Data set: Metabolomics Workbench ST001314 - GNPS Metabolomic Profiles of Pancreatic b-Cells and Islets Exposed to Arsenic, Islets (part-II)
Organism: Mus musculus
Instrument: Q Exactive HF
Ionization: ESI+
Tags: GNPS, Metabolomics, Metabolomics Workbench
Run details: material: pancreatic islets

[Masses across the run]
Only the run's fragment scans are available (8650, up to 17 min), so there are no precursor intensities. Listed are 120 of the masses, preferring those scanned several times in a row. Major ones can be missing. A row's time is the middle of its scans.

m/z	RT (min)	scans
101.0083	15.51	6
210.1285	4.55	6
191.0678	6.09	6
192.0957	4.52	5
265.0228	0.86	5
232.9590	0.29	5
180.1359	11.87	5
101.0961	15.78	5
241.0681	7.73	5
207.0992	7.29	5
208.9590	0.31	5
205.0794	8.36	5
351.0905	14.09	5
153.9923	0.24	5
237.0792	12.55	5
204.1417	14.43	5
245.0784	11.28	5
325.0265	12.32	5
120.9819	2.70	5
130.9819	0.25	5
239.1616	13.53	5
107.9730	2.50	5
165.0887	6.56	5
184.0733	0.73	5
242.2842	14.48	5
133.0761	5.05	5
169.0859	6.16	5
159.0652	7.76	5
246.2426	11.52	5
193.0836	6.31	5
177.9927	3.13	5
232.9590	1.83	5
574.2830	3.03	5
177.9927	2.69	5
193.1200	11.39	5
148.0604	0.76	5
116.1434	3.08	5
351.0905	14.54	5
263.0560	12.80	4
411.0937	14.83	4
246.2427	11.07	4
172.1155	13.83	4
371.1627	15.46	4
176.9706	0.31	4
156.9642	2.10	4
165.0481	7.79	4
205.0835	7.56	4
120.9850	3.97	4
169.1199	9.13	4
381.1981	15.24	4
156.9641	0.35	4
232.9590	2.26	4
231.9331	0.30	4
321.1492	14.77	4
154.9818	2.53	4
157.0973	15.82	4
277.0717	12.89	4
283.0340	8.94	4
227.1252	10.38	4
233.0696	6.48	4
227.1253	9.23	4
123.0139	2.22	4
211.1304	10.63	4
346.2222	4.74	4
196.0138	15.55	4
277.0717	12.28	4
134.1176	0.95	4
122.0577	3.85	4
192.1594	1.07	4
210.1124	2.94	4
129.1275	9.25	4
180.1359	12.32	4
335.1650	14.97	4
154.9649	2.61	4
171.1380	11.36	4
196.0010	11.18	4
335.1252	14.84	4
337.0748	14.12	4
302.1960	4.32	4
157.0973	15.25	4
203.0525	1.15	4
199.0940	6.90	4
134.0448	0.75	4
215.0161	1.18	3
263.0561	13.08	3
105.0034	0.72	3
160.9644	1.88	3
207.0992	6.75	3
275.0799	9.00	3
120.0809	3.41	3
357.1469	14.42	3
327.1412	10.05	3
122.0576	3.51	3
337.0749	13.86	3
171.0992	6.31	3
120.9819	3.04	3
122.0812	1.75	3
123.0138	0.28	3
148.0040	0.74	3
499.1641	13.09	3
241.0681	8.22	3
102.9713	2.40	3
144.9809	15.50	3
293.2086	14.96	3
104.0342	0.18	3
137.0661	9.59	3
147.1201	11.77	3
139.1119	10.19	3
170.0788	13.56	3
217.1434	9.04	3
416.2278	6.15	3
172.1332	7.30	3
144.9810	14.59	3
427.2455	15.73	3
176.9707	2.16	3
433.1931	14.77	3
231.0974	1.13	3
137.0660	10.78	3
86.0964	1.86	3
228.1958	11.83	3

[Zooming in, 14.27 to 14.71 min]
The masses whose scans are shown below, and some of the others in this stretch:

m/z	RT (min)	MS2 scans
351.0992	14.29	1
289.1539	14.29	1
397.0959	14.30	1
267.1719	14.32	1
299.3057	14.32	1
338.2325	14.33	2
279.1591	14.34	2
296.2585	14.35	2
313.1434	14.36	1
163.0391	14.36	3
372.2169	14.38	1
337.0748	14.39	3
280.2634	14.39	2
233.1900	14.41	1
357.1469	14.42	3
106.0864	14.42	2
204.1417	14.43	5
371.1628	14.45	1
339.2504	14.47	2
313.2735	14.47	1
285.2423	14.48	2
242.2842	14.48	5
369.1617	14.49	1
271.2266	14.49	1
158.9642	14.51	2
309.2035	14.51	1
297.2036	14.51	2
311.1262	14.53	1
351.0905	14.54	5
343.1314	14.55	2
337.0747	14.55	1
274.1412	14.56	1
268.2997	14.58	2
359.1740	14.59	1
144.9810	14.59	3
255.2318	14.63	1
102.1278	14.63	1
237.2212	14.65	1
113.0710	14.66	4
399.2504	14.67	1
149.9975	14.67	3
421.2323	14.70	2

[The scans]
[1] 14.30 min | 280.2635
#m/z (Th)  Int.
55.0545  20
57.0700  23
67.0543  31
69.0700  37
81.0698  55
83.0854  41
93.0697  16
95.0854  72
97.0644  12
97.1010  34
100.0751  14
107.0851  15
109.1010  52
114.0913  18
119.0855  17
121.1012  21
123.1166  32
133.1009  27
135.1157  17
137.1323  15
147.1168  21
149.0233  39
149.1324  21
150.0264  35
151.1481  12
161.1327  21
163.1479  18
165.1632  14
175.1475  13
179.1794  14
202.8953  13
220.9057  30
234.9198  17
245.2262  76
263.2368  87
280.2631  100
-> A weak lead: FA 18:2 amide, C18H33NO, [M+H]+.
Annotated peaks: 280.2631 C18H34NO+ precursor | 263.2368 C18H31O+ | 245.2262 C18H29+ | 179.1794 C13H23+ | 165.1632 C12H21+ | 163.1479 C12H19+ | 151.1481 C11H19+ | 149.1324 C11H17+ | 147.1168 C11H15+ | 137.1323 C10H17+ | 133.1009 C10H13+ | 123.1166 C9H15+ | 121.1012 C9H13+ | 119.0855 C9H11+ | 114.0913 C6H12NO+ | 109.1010 C8H13+ | 107.0851 C8H11+ | 100.0751 C5H10NO+ | 97.1010 C7H13+ | 97.0644 C6H9O+ | 95.0854 C7H11+ | 93.0697 C7H9+ | 83.0854 C6H11+ | 81.0698 C6H9+ | 69.0700 C5H9+ | 67.0543 C5H7+ | 57.0700 C4H9+ | 55.0545 C4H7+

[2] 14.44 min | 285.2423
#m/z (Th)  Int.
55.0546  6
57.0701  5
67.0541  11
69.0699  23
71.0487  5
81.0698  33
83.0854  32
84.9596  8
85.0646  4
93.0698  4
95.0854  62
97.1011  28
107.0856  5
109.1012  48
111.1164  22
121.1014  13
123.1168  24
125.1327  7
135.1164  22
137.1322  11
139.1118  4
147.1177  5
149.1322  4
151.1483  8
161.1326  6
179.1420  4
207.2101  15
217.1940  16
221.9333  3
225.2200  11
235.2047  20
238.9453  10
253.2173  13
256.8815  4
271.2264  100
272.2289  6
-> Likely formula C17H32O3 ([M+H]+, ion C17H33O3+).
Chance of each structure for C17H32O3 [M+H]+: methyl 12-oxohexadecanoate, CCCCC(=O)CCCCCCCCCCC(=O)OC: 10% | methyl 11-oxohexadecanoate, CCCCCC(=O)CCCCCCCCCC(=O)OC: 3% | other: 87%
Annotated peaks: 271.2264 C16H31O3+ | 235.2047 C16H27O+ | 217.1940 C16H25+ | 207.2101 C15H27+ | 151.1483 C11H19+ | 149.1322 C11H17+ | 147.1177 C11H15+ | 137.1322 C10H17+ | 135.1164 C10H15+ | 125.1327 C9H17+ | 123.1168 C9H15+ | 121.1014 C9H13+ | 111.1164 C8H15+ | 109.1012 C8H13+ | 107.0856 C8H11+ | 97.1011 C7H13+ | 95.0854 C7H11+ | 83.0854 C6H11+ | 81.0698 C6H9+ | 71.0487 C4H7O+ | 69.0699 C5H9+ | 67.0541 C5H7+ | 57.0701 C4H9+ | 55.0546 C4H7+

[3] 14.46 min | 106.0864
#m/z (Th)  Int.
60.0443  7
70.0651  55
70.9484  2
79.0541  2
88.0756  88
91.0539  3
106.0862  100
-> Composition C4H12NO2+; not identified further. Likely class: Organonitrogen compounds.
Annotated peaks: 106.0862 C4H12NO2+ precursor | 88.0756 C4H10NO+ | 70.0651 C4H8N+ | 60.0443 C2H6NO+

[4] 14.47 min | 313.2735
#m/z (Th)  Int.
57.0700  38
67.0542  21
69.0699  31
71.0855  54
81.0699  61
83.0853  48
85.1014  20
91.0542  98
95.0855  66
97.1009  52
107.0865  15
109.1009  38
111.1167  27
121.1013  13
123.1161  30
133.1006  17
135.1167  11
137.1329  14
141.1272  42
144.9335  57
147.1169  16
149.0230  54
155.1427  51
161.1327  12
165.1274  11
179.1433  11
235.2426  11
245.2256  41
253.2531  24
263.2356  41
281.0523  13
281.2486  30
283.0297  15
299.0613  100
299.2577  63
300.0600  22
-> Losses from the precursor: C2H4O2 to 253.2531.

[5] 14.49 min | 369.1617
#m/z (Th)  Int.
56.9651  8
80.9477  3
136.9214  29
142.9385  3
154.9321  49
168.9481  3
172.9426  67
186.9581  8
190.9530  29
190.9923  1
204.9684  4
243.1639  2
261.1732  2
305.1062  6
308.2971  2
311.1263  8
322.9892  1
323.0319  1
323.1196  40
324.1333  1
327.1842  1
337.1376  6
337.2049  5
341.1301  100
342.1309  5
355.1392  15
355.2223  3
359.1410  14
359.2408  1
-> Losses from the precursor: C2H4 to 341.1301, C2H6O to 323.1196.

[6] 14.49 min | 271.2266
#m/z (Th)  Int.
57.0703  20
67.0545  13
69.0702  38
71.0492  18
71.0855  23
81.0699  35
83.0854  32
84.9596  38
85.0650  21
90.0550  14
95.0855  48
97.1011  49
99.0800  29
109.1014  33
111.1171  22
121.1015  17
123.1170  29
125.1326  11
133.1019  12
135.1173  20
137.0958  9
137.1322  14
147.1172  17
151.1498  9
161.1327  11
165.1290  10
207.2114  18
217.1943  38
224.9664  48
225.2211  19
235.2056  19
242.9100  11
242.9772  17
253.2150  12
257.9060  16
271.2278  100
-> Likely formula C16H30O3 ([M+H]+, ion C16H31O3+).
Annotated peaks: 271.2278 C16H31O3+ precursor | 253.2150 C16H29O2+ | 235.2056 C16H27O+ | 225.2211 C15H29O+ | 217.1943 C16H25+ | 207.2114 C15H27+ | 147.1172 C11H15+ | 137.1322 C10H17+ | 137.0958 C9H13O+ | 135.1173 C10H15+ | 133.1019 C10H13+ | 125.1326 C9H17+ | 123.1170 C9H15+ | 121.1015 C9H13+ | 111.1171 C8H15+ | 109.1014 C8H13+ | 99.0800 C6H11O+ | 97.1011 C7H13+ | 95.0855 C7H11+ | 85.0650 C5H9O+ | 83.0854 C6H11+ | 81.0699 C6H9+ | 71.0855 C5H11+ | 71.0492 C4H7O+ | 69.0702 C5H9+ | 67.0545 C5H7+ | 57.0703 C4H9+

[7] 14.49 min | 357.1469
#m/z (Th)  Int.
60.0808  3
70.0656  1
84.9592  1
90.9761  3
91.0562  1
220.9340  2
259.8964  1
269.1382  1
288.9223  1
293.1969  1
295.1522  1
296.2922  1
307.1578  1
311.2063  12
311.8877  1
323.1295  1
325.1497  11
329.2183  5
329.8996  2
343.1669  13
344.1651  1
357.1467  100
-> No confident match or formula.

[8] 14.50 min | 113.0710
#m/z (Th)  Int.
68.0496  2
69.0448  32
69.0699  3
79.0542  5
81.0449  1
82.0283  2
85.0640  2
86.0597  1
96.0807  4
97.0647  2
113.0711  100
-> Tentatively OCCn1ccnc1 (C5H8N2O, [M+H]+).
Chance of each structure for C5H8N2O [M+H]+: OCCn1ccnc1: 59% | other: 41%
Annotated peaks: 113.0711 C5H9N2O+ precursor | 86.0597 C4H8NO+ | 82.0283 C4H4NO+ | 69.0448 C3H5N2+ | 68.0496 C4H6N+

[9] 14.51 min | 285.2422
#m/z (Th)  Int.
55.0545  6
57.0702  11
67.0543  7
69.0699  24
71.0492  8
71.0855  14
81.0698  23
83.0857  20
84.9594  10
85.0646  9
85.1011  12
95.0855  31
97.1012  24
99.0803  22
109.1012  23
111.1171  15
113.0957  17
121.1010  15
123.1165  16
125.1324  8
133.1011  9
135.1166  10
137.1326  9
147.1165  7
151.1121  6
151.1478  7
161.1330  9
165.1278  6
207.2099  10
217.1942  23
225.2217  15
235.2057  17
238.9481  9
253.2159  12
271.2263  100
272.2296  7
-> Likely formula C17H32O3 ([M+H]+, ion C17H33O3+).
Chance of each structure for C17H32O3 [M+H]+: methyl 12-oxohexadecanoate, CCCCC(=O)CCCCCCCCCCC(=O)OC: 10% | methyl 11-oxohexadecanoate, CCCCCC(=O)CCCCCCCCCC(=O)OC: 3% | other: 87%
Annotated peaks: 271.2263 C16H31O3+ | 253.2159 C16H29O2+ | 235.2057 C16H27O+ | 225.2217 C15H29O+ | 217.1942 C16H25+ | 207.2099 C15H27+ | 151.1478 C11H19+ | 151.1121 C10H15O+ | 147.1165 C11H15+ | 137.1326 C10H17+ | 135.1166 C10H15+ | 133.1011 C10H13+ | 125.1324 C9H17+ | 123.1165 C9H15+ | 121.1010 C9H13+ | 113.0957 C7H13O+ | 111.1171 C8H15+ | 109.1012 C8H13+ | 99.0803 C6H11O+ | 97.1012 C7H13+ | 95.0855 C7H11+ | 85.1011 C6H13+ | 85.0646 C5H9O+ | 83.0857 C6H11+ | 81.0698 C6H9+ | 71.0855 C5H11+ | 71.0492 C4H7O+ | 69.0699 C5H9+ | 67.0543 C5H7+ | 57.0702 C4H9+ | 55.0545 C4H7+

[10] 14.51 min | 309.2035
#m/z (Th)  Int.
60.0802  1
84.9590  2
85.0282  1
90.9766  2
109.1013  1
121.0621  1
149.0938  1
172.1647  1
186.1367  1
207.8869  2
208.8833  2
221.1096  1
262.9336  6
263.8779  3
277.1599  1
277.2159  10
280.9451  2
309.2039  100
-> No confident match or formula.

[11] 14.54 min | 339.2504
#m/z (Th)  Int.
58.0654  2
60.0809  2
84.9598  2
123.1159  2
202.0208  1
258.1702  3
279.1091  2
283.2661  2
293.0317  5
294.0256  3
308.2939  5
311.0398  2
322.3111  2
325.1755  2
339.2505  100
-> Ion formula probably C18H36NaO4+. Another ion of the same compound would help confirm this.

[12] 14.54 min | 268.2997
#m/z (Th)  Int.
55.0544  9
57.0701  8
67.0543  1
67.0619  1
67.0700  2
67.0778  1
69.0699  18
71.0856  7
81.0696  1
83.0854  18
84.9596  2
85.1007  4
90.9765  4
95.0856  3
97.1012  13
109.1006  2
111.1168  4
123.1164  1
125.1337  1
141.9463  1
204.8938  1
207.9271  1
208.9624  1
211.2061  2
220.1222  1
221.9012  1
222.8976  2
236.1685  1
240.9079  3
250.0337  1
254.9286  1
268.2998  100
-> Composition C18H38N+; not identified further.
Annotated peaks: 268.2998 C18H38N+ precursor | 123.1164 C9H15+ | 111.1168 C8H15+ | 109.1006 C8H13+ | 97.1012 C7H13+ | 95.0856 C7H11+ | 85.1007 C6H13+ | 83.0854 C6H11+ | 81.0696 C6H9+ | 71.0856 C5H11+ | 69.0699 C5H9+ | 67.0543 C5H7+ | 57.0701 C4H9+ | 55.0544 C4H7+

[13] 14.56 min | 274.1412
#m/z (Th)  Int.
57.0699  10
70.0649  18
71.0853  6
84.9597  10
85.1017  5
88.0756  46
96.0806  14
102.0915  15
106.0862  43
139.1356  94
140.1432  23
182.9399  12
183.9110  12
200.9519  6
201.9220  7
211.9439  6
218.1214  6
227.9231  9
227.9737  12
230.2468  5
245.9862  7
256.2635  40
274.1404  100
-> No annotation.

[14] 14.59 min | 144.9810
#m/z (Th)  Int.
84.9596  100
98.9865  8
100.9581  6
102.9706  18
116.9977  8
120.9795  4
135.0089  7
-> Reads as inorganic or metal-containing ion.

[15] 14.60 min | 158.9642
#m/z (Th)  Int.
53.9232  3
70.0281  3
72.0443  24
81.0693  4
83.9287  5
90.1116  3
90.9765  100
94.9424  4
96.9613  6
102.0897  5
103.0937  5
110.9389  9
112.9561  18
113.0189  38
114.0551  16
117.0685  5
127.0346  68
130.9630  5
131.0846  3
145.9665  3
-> Unknown.

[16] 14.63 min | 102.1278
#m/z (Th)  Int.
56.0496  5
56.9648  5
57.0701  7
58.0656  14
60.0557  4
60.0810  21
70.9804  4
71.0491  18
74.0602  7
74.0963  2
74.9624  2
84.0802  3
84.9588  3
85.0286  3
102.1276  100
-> Composition C6H16N+; not identified further.

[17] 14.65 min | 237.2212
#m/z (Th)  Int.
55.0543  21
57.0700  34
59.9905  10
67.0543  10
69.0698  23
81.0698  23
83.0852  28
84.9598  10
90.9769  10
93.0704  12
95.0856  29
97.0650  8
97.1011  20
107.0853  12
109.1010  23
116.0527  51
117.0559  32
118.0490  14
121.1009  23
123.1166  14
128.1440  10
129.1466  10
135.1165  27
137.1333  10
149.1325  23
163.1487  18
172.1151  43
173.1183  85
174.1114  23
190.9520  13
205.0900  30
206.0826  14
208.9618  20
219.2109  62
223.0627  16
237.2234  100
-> Losses from the precursor: H2O to 219.2109.

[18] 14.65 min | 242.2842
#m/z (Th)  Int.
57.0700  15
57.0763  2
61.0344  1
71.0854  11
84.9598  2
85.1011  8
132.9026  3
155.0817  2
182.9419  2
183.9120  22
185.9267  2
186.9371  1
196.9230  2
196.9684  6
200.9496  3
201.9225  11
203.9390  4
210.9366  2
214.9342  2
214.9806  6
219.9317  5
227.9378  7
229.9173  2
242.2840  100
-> Ion formula probably C16H36N+.

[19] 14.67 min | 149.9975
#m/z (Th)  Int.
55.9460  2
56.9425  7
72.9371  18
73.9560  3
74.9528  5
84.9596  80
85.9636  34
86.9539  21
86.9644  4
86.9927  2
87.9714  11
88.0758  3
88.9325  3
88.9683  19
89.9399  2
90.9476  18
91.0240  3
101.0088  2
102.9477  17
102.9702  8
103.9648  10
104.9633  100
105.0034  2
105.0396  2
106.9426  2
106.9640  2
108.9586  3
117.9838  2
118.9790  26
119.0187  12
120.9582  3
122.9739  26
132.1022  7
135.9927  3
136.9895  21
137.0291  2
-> Reads as inorganic or metal-containing ion.

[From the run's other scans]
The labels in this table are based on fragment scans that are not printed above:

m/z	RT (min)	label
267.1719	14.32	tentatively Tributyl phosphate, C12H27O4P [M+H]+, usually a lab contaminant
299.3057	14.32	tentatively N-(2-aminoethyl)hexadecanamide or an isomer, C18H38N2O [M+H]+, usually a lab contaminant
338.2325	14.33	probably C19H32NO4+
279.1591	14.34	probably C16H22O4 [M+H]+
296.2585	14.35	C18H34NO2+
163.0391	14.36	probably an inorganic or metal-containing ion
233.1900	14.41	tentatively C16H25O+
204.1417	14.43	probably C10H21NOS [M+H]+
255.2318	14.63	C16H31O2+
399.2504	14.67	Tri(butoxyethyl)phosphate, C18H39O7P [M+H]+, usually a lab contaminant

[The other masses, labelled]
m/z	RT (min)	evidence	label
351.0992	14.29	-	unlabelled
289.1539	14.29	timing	probably [M+Na]+ of the molecule that gives 267.1719 (tentatively Tributyl phosphate), usually a lab contaminant
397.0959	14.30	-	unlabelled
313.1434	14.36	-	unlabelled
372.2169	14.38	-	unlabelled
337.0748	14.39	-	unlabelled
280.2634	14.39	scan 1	tentatively FA 18:2 amide, C18H33NO [M+H]+
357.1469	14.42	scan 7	unlabelled
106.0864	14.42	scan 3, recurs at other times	C4H12NO2+ (perhaps background, or a peak's tail)
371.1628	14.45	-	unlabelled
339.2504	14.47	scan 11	tentatively C18H36NaO4+
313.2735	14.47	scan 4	unlabelled
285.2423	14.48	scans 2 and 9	probably C17H32O3 [M+H]+
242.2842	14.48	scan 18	tentatively C16H36N+
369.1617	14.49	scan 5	unlabelled
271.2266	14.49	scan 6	probably C16H30O3 [M+H]+
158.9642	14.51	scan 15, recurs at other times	unlabelled (perhaps background, or a peak's tail)
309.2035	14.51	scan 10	unlabelled
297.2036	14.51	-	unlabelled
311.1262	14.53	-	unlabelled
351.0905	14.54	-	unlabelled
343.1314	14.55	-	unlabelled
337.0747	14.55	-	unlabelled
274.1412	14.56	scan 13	unlabelled
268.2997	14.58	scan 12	C18H38N+
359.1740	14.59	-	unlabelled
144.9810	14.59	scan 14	probably an inorganic or metal-containing ion
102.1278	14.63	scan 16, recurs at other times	probably C6H16N+ (perhaps background, or a peak's tail)
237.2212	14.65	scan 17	unlabelled
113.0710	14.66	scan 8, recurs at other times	tentatively OCCn1ccnc1, C5H8N2O [M+H]+ (perhaps background, or a peak's tail)
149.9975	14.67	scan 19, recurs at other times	probably an inorganic or metal-containing ion (perhaps background, or a peak's tail)
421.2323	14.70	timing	probably [M+Na]+ of the molecule that gives 399.2504 (Tri(butoxyethyl)phosphate), usually a lab contaminant

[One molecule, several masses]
- At 14.32 min, 2 masses probably come from one molecule, tentatively Tributyl phosphate (C12H27O4P), usually a lab contaminant: 267.1719 [M+H]+ and 289.1539 [M+Na]+.
- At 14.67 min, 2 masses probably come from one molecule, Tri(butoxyethyl)phosphate (C18H39O7P), usually a lab contaminant: 399.2504 [M+H]+ and 421.2323 [M+Na]+.